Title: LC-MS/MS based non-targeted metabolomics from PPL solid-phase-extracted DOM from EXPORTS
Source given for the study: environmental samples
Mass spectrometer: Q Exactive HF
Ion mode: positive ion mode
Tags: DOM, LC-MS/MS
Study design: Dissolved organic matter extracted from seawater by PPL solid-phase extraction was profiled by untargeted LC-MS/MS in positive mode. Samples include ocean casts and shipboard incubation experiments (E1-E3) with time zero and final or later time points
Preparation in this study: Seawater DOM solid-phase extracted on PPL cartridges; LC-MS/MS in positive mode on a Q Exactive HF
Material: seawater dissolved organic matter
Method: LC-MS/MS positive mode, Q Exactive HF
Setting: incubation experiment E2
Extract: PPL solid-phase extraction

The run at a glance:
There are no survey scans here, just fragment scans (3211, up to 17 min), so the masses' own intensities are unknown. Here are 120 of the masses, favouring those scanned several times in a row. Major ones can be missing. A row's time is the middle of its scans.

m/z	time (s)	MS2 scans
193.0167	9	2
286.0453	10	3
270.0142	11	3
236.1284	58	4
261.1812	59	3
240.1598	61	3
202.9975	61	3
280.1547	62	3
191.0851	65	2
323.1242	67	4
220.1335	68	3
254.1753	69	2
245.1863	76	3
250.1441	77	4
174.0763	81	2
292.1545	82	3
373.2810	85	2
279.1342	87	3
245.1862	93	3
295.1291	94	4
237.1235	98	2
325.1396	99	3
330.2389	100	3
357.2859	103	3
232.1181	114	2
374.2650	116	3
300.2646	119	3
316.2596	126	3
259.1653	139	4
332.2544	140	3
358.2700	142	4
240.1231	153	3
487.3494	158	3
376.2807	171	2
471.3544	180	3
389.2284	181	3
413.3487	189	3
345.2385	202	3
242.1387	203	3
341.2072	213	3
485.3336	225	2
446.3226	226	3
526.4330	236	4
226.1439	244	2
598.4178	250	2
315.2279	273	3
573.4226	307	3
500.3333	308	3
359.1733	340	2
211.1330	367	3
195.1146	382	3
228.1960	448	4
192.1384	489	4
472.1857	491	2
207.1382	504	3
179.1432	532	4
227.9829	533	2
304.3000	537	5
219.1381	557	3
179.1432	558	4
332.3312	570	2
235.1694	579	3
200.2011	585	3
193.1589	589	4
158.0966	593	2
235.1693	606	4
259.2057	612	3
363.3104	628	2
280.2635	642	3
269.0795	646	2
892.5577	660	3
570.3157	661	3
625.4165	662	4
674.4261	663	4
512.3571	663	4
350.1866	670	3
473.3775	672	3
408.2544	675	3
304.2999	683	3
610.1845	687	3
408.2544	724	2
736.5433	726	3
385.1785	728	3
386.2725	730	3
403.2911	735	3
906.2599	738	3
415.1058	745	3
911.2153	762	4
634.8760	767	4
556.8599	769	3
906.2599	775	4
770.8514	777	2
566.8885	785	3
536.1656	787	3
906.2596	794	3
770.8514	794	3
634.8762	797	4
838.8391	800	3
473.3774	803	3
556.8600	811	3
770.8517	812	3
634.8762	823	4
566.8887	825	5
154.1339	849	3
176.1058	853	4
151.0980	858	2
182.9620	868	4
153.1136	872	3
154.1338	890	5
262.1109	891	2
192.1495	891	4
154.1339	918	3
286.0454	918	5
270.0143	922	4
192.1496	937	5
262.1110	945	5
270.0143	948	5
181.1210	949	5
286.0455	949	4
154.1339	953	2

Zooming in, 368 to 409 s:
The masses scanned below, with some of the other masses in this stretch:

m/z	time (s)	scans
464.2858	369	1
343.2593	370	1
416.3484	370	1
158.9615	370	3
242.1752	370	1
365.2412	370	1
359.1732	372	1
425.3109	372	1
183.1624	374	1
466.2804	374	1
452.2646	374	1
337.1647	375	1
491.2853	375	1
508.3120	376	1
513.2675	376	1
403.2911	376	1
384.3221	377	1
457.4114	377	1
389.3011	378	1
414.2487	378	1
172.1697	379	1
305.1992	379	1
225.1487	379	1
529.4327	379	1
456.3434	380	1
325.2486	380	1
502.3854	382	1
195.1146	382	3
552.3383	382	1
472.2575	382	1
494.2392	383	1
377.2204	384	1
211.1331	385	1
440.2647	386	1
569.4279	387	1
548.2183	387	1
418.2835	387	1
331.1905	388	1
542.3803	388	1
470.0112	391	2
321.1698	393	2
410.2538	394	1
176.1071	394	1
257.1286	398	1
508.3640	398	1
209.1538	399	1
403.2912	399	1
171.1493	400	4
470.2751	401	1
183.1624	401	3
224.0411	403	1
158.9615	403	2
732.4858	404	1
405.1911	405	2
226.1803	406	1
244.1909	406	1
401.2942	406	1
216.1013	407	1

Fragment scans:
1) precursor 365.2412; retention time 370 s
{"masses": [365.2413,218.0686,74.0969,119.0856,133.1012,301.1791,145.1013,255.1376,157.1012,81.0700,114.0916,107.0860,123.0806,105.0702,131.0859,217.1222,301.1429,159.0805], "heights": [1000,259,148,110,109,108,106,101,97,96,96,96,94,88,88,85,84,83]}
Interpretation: Ion C18H34N2NaO4+, likely [M+Na]+ of C18H34N2O4; structure open. Class: Fatty Acyls. This ion alone may not settle the call.
Fragment ions:
- m/z 74.0969 C4H12N+
- m/z 81.0700 C6H9+
- m/z 105.0702 C8H9+
- m/z 107.0860 C8H11+
- m/z 114.0916 C6H12NO+
- m/z 119.0856 C9H11+
- m/z 123.0806 C8H11O+
- m/z 131.0859 C10H11+
- m/z 133.1012 C10H13+
- m/z 145.1013 C11H13+
- m/z 157.1012 C12H13+
- m/z 159.0805 C11H11O+
- m/z 365.2413 precursor

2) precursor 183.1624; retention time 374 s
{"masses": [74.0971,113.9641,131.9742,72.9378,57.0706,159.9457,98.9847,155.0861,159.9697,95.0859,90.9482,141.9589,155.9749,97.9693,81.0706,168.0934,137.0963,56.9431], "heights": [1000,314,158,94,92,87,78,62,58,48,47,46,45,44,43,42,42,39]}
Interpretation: Fragments with one fitting formula: 74.0971 C4H12N+.

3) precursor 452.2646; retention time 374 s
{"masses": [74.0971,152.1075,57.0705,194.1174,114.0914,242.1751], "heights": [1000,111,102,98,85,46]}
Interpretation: Fragments with one fitting formula: 152.1075 C9H14NO+, 114.0914 C6H12NO+, 74.0971 C4H12N+, 57.0705 C4H9+.

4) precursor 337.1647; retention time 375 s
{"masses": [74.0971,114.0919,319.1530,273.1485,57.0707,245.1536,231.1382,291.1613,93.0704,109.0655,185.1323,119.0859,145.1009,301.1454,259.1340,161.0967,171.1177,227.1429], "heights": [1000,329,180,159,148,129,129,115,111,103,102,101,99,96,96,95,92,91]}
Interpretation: Ion C18H25O6+, likely [M+H]+ of C18H24O6; structure open. Some main peaks are unassigned, so the spectrum may be mixed.

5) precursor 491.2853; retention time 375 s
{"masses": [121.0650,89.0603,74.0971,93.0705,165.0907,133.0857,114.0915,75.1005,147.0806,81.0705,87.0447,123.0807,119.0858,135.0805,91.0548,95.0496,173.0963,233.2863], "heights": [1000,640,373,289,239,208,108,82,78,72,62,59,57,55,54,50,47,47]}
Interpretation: [M+H]+ of C24H42O10, probably OCCOCCOCCOCCOCCOCCOCCOCCOCCOc1ccccc1.
Chance of each structure for C24H42O10 [M+H]+:
- OCCOCCOCCOCCOCCOCCOCCOCCOCCOc1ccccc1 (73%)
- not listed (27%)
Fragment ions:
- m/z 81.0705 C6H9+
- m/z 87.0447 C4H7O2+
- m/z 89.0603 C4H9O2+ from *CCOCCO
- m/z 91.0548 C7H7+
- m/z 93.0705 C7H9+
- m/z 95.0496 C6H7O+ from *Oc1ccccc1
- m/z 119.0858 C9H11+
- m/z 121.0650 C8H9O+ from *CCOc1ccccc1
- m/z 123.0807 C8H11O+ from *CCOc1ccccc1
- m/z 133.0857 C6H13O3+ from *CCOCCOCCO
- m/z 135.0805 C9H11O+
- m/z 147.0806 C10H11O+
- m/z 165.0907 C10H13O2+ from *CCOCCOc1ccccc1
- m/z 173.0963 C12H13O+

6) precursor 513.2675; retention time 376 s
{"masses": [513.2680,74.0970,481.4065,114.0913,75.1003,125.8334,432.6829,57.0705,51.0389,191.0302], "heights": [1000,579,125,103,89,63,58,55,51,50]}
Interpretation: Comes out with scan 5, and the two masses fit one molecule, C24H42O10, as [M+H]+ there and [M+Na]+ here. The ion is then C24H42NaO10+.

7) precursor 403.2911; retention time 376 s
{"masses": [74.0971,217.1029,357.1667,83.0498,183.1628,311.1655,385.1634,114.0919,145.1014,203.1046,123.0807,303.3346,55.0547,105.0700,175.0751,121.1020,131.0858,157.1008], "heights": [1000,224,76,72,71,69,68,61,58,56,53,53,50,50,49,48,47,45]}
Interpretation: Fragments with one fitting formula: 145.1014 C11H13+, 123.0807 C8H11O+, 114.0919 C6H12NO+, 105.0700 C8H9+, 83.0498 C5H7O+, 74.0971 C4H12N+, 55.0547 C4H7+.

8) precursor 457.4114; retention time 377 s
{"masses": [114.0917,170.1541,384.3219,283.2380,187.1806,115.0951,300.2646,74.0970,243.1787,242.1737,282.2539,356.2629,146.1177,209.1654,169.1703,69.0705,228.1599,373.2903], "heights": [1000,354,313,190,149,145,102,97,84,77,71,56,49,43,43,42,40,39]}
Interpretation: Fragments with one fitting formula: 114.0917 C6H12NO+, 74.0970 C4H12N+.

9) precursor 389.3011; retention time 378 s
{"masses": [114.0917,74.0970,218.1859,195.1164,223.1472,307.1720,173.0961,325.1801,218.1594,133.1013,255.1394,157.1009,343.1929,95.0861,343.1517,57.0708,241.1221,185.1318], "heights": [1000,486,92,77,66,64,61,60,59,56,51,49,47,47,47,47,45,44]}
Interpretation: Tentative composition C20H41N2O5+.
Fragment ions:
- m/z 57.0708 C4H9+
- m/z 74.0970 C4H12N+
- m/z 95.0861 C7H11+
- m/z 114.0917 C6H12NO+
- m/z 133.1013 C10H13+
- m/z 157.1009 C12H13+
- m/z 173.0961 C12H13O+

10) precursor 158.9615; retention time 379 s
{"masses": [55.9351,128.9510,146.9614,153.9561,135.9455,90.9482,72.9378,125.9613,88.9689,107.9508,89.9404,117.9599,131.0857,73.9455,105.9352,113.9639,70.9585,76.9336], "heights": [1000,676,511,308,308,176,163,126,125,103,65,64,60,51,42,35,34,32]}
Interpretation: Reads as salt cluster ion.

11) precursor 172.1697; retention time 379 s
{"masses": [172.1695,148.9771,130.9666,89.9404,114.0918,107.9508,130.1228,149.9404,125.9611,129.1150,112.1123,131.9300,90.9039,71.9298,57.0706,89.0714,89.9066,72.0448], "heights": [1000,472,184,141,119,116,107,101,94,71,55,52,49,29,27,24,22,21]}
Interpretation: Tentative composition C10H22NO+.

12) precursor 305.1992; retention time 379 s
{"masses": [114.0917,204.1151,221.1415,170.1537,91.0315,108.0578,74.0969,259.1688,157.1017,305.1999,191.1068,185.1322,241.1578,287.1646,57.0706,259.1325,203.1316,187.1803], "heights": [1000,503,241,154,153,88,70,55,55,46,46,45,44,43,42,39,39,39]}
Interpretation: Fragments with one fitting formula: 157.1017 C12H13+, 114.0917 C6H12NO+, 74.0969 C4H12N+.

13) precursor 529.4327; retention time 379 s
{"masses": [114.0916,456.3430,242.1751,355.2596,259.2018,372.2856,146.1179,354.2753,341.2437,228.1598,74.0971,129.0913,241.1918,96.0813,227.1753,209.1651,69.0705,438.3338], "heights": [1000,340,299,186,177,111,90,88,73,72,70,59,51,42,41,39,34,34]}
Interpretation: Fragments with one fitting formula: 146.1179 C7H16NO2+, 129.0913 C7H13O2+, 114.0916 C6H12NO+, 74.0971 C4H12N+.

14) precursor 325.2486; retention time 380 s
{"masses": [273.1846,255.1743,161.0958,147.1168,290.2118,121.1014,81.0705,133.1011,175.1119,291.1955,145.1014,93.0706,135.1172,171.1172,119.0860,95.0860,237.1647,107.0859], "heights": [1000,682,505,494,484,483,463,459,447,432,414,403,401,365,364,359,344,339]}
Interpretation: Ion C18H33N2O3+, likely [M+H]+ of C18H32N2O3; structure open. A better scan would help confirm this.
Fragment ions:
- m/z 81.0705 C6H9+
- m/z 93.0706 C7H9+
- m/z 95.0860 C7H11+
- m/z 107.0859 C8H11+
- m/z 119.0860 C9H11+
- m/z 121.1014 C9H13+
- m/z 133.1011 C10H13+
- m/z 135.1172 C10H15+
- m/z 145.1014 C11H13+
- m/z 147.1168 C11H15+
- m/z 161.0958 C11H13O+
- m/z 171.1172 C13H15+
- m/z 175.1119 C12H15O+
- m/z 290.2118 C18H28NO2+

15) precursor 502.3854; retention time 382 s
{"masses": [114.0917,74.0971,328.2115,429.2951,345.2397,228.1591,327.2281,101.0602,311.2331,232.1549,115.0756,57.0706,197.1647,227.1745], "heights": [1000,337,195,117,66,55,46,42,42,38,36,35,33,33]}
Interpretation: Fragments with one fitting formula: 114.0917 C6H12NO+, 74.0971 C4H12N+. Formula candidates: C26H52N3O6+, score 0.33.

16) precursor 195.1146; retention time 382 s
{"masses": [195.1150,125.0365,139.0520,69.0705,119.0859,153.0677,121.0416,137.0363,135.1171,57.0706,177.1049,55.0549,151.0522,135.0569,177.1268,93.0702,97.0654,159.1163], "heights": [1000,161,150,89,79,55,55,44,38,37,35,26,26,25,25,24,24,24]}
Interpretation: Tentatively Octylphosphonic acid, CCCCCCCCP(=O)(O)O or a related isomer (C8H19O3P, [M+H]+). Class: Organic phosphonic acids and derivatives.
Chance of each structure for C8H19O3P [M+H]+:
- Octylphosphonic acid, CCCCCCCCP(=O)(O)O (22%)
- not listed (78%)
Fragment ions:
- m/z 55.0549 C4H7+
- m/z 57.0706 C4H9+
- m/z 69.0705 C5H9+
- m/z 93.0702 C7H9+
- m/z 125.0365 C3H10O3P+
- m/z 137.0363 C4H10O3P+
- m/z 139.0520 C4H12O3P+
- m/z 151.0522 C5H12O3P+
- m/z 153.0677 C5H14O3P+
- m/z 195.1150 precursor

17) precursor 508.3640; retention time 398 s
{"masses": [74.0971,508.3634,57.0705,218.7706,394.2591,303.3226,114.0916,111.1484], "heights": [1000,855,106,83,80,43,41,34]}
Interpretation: Formula candidates: C29H50NO6+, score 0.70. Top candidate: [M+H]+ of C29H49NO6. Under C29H50NO6+: fragment formulas: 394.2591 C22H36NO5+, 114.0916 C6H12NO+, 74.0971 C4H12N+, 57.0705 C4H9+.

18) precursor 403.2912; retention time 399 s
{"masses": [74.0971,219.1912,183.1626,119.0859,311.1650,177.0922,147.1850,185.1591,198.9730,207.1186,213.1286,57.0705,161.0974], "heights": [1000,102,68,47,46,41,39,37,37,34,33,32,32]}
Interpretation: Fragments with one fitting formula: 74.0971 C4H12N+. Formula candidates: C19H39N4O5+, score 0.20.

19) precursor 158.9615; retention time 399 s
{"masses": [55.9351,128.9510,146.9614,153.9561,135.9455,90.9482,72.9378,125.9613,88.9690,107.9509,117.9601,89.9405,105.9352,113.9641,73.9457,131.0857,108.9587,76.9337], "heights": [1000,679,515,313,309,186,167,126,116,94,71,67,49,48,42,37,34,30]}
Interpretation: Reads as salt cluster ion.

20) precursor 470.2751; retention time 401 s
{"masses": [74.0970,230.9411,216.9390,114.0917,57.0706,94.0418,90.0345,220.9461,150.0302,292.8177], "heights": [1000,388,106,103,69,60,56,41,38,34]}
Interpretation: Fragments with one fitting formula: 114.0917 C6H12NO+, 90.0345 C6H4N+, 74.0970 C4H12N+, 57.0706 C4H9+.

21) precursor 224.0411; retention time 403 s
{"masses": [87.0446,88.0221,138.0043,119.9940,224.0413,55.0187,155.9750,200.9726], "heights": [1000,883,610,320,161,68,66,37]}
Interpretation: Ion C7H14NO3S2+, likely [M+H]+ of C7H13NO3S2; structure open. Class: Carboxylic acids and derivatives.
Fragment ions:
- m/z 55.0187 C3H3O+
- m/z 87.0446 C4H7O2+
- m/z 88.0221 C3H6NS+
- m/z 119.9940 C3H6NS2+
- m/z 138.0043 C3H8NOS2+
- m/z 224.0413 precursor

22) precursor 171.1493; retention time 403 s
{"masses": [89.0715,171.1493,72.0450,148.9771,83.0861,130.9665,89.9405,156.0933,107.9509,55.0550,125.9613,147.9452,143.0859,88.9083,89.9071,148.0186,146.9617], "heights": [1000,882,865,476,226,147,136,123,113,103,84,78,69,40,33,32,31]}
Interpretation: Tentatively 3-Cyclohexyl-1,1-dimethylurea, CN(C)C(=O)NC1CCCCC1 (C9H18N2O, [M+H]+).
Chance of each structure for C9H18N2O [M+H]+:
- 3-Cyclohexyl-1,1-dimethylurea, CN(C)C(=O)NC1CCCCC1 (55%)
- not listed (45%)
Fragment ions:
- m/z 55.0550 C4H7+
- m/z 72.0450 C3H6NO+
- m/z 83.0861 C6H11+
- m/z 89.0715 C3H9N2O+
- m/z 171.1493 precursor

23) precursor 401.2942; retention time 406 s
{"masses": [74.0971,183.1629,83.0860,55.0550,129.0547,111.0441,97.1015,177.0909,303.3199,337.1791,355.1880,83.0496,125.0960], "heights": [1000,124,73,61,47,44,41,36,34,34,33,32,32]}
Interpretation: Fragments with one fitting formula: 83.0860 C6H11+, 74.0971 C4H12N+, 55.0550 C4H7+.

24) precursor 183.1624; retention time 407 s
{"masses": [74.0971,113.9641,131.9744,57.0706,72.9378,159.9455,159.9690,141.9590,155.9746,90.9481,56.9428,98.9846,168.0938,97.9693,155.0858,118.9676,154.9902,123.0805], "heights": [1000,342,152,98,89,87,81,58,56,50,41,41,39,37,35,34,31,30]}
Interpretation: Fragments with one fitting formula: 74.0971 C4H12N+.

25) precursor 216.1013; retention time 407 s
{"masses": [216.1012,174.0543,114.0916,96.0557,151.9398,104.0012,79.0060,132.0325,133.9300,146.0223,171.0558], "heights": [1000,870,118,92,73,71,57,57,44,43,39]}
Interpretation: [M+H]+, C8H14ClN5, CCNc1nc(Cl)nc(NC(C)C)n1, Atrazine [level 2]. Class: Organoheterocyclic compounds / Triazines.
Fragment ions:
- m/z 96.0557 C4H6N3+
- m/z 132.0325 C4H7ClN3+
- m/z 174.0543 C5H9ClN5+
- m/z 216.1012 precursor

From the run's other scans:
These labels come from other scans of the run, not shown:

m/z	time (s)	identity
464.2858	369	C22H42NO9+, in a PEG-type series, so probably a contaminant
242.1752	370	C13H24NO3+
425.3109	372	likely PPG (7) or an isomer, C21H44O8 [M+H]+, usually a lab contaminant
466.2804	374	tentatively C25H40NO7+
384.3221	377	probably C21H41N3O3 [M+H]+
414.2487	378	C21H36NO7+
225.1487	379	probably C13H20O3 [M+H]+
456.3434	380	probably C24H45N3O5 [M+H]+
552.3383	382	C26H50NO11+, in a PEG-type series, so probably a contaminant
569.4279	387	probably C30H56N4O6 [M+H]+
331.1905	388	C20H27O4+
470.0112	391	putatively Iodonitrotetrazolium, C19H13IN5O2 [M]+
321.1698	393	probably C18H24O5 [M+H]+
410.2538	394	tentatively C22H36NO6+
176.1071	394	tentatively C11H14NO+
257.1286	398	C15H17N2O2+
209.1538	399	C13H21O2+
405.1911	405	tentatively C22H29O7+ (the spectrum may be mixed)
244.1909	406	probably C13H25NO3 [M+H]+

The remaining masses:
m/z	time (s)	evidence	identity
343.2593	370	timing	probably [M+H]+ of the molecule that gives 365.2412 (C18H34N2O4)
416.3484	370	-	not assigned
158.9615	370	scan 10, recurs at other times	probably a salt cluster ion (perhaps background, or a peak's tail)
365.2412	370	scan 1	probably C18H34N2O4 [M+Na]+
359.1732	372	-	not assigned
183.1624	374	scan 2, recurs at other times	not assigned (perhaps background, or a peak's tail)
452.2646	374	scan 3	not assigned
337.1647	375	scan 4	probably C18H24O6 [M+H]+ (the spectrum may be mixed)
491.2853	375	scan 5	likely OCCOCCOCCOCCOCCOCCOCCOCCOCCOc1ccccc1, C24H42O10 [M+H]+, usually a lab contaminant
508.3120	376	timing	probably [M+NH4]+ of the molecule that gives 491.2853 (likely OCCOCCOCCOCCOCCOCCOCCOCCOCCOc1ccccc1), usually a lab contaminant
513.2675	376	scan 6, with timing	probably [M+Na]+ of the molecule that gives 491.2853 (likely OCCOCCOCCOCCOCCOCCOCCOCCOCCOc1ccccc1), usually a lab contaminant
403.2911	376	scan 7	not assigned
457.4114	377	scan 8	not assigned
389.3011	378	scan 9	tentatively C20H41N2O5+
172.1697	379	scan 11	tentatively C10H22NO+
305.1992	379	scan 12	not assigned
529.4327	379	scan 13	not assigned
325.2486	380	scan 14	probably C18H32N2O3 [M+H]+
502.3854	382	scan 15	not assigned
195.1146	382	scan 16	tentatively Octylphosphonic acid or an isomer, C8H19O3P [M+H]+, usually a lab contaminant
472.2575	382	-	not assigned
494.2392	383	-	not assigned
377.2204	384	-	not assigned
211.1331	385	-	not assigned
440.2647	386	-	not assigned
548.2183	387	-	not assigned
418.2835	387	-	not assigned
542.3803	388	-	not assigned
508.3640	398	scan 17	not assigned
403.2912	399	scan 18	not assigned
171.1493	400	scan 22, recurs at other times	tentatively 3-Cyclohexyl-1,1-dimethylurea, C9H18N2O [M+H]+ (perhaps background, or a peak's tail)
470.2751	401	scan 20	not assigned
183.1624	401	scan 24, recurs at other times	not assigned (perhaps background, or a peak's tail)
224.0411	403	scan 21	probably C7H13NO3S2 [M+H]+
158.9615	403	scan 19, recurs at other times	probably a salt cluster ion (perhaps background, or a peak's tail)
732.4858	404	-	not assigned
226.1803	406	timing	probably [M+H-H2O]+ of the molecule that gives 244.1909 (C13H25NO3)
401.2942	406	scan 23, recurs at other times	not assigned (perhaps background, or a peak's tail)
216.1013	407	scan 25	putatively Atrazine, C8H14ClN5 [M+H]+

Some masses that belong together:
- At 370 s, 2 masses probably come from one molecule, C18H34N2O4: 365.2412 [M+Na]+ and 343.2593 [M+H]+.
- At 375 s, 3 masses probably come from one molecule, likely OCCOCCOCCOCCOCCOCCOCCOCCOCCOc1ccccc1 (C24H42O10), usually a lab contaminant: 491.2853 [M+H]+, 513.2675 [M+Na]+ and 508.3120 [M+NH4]+.
- At 406 s, 2 masses probably come from one molecule, C13H25NO3: 244.1909 [M+H]+ and 226.1803 [M+H-H2O]+.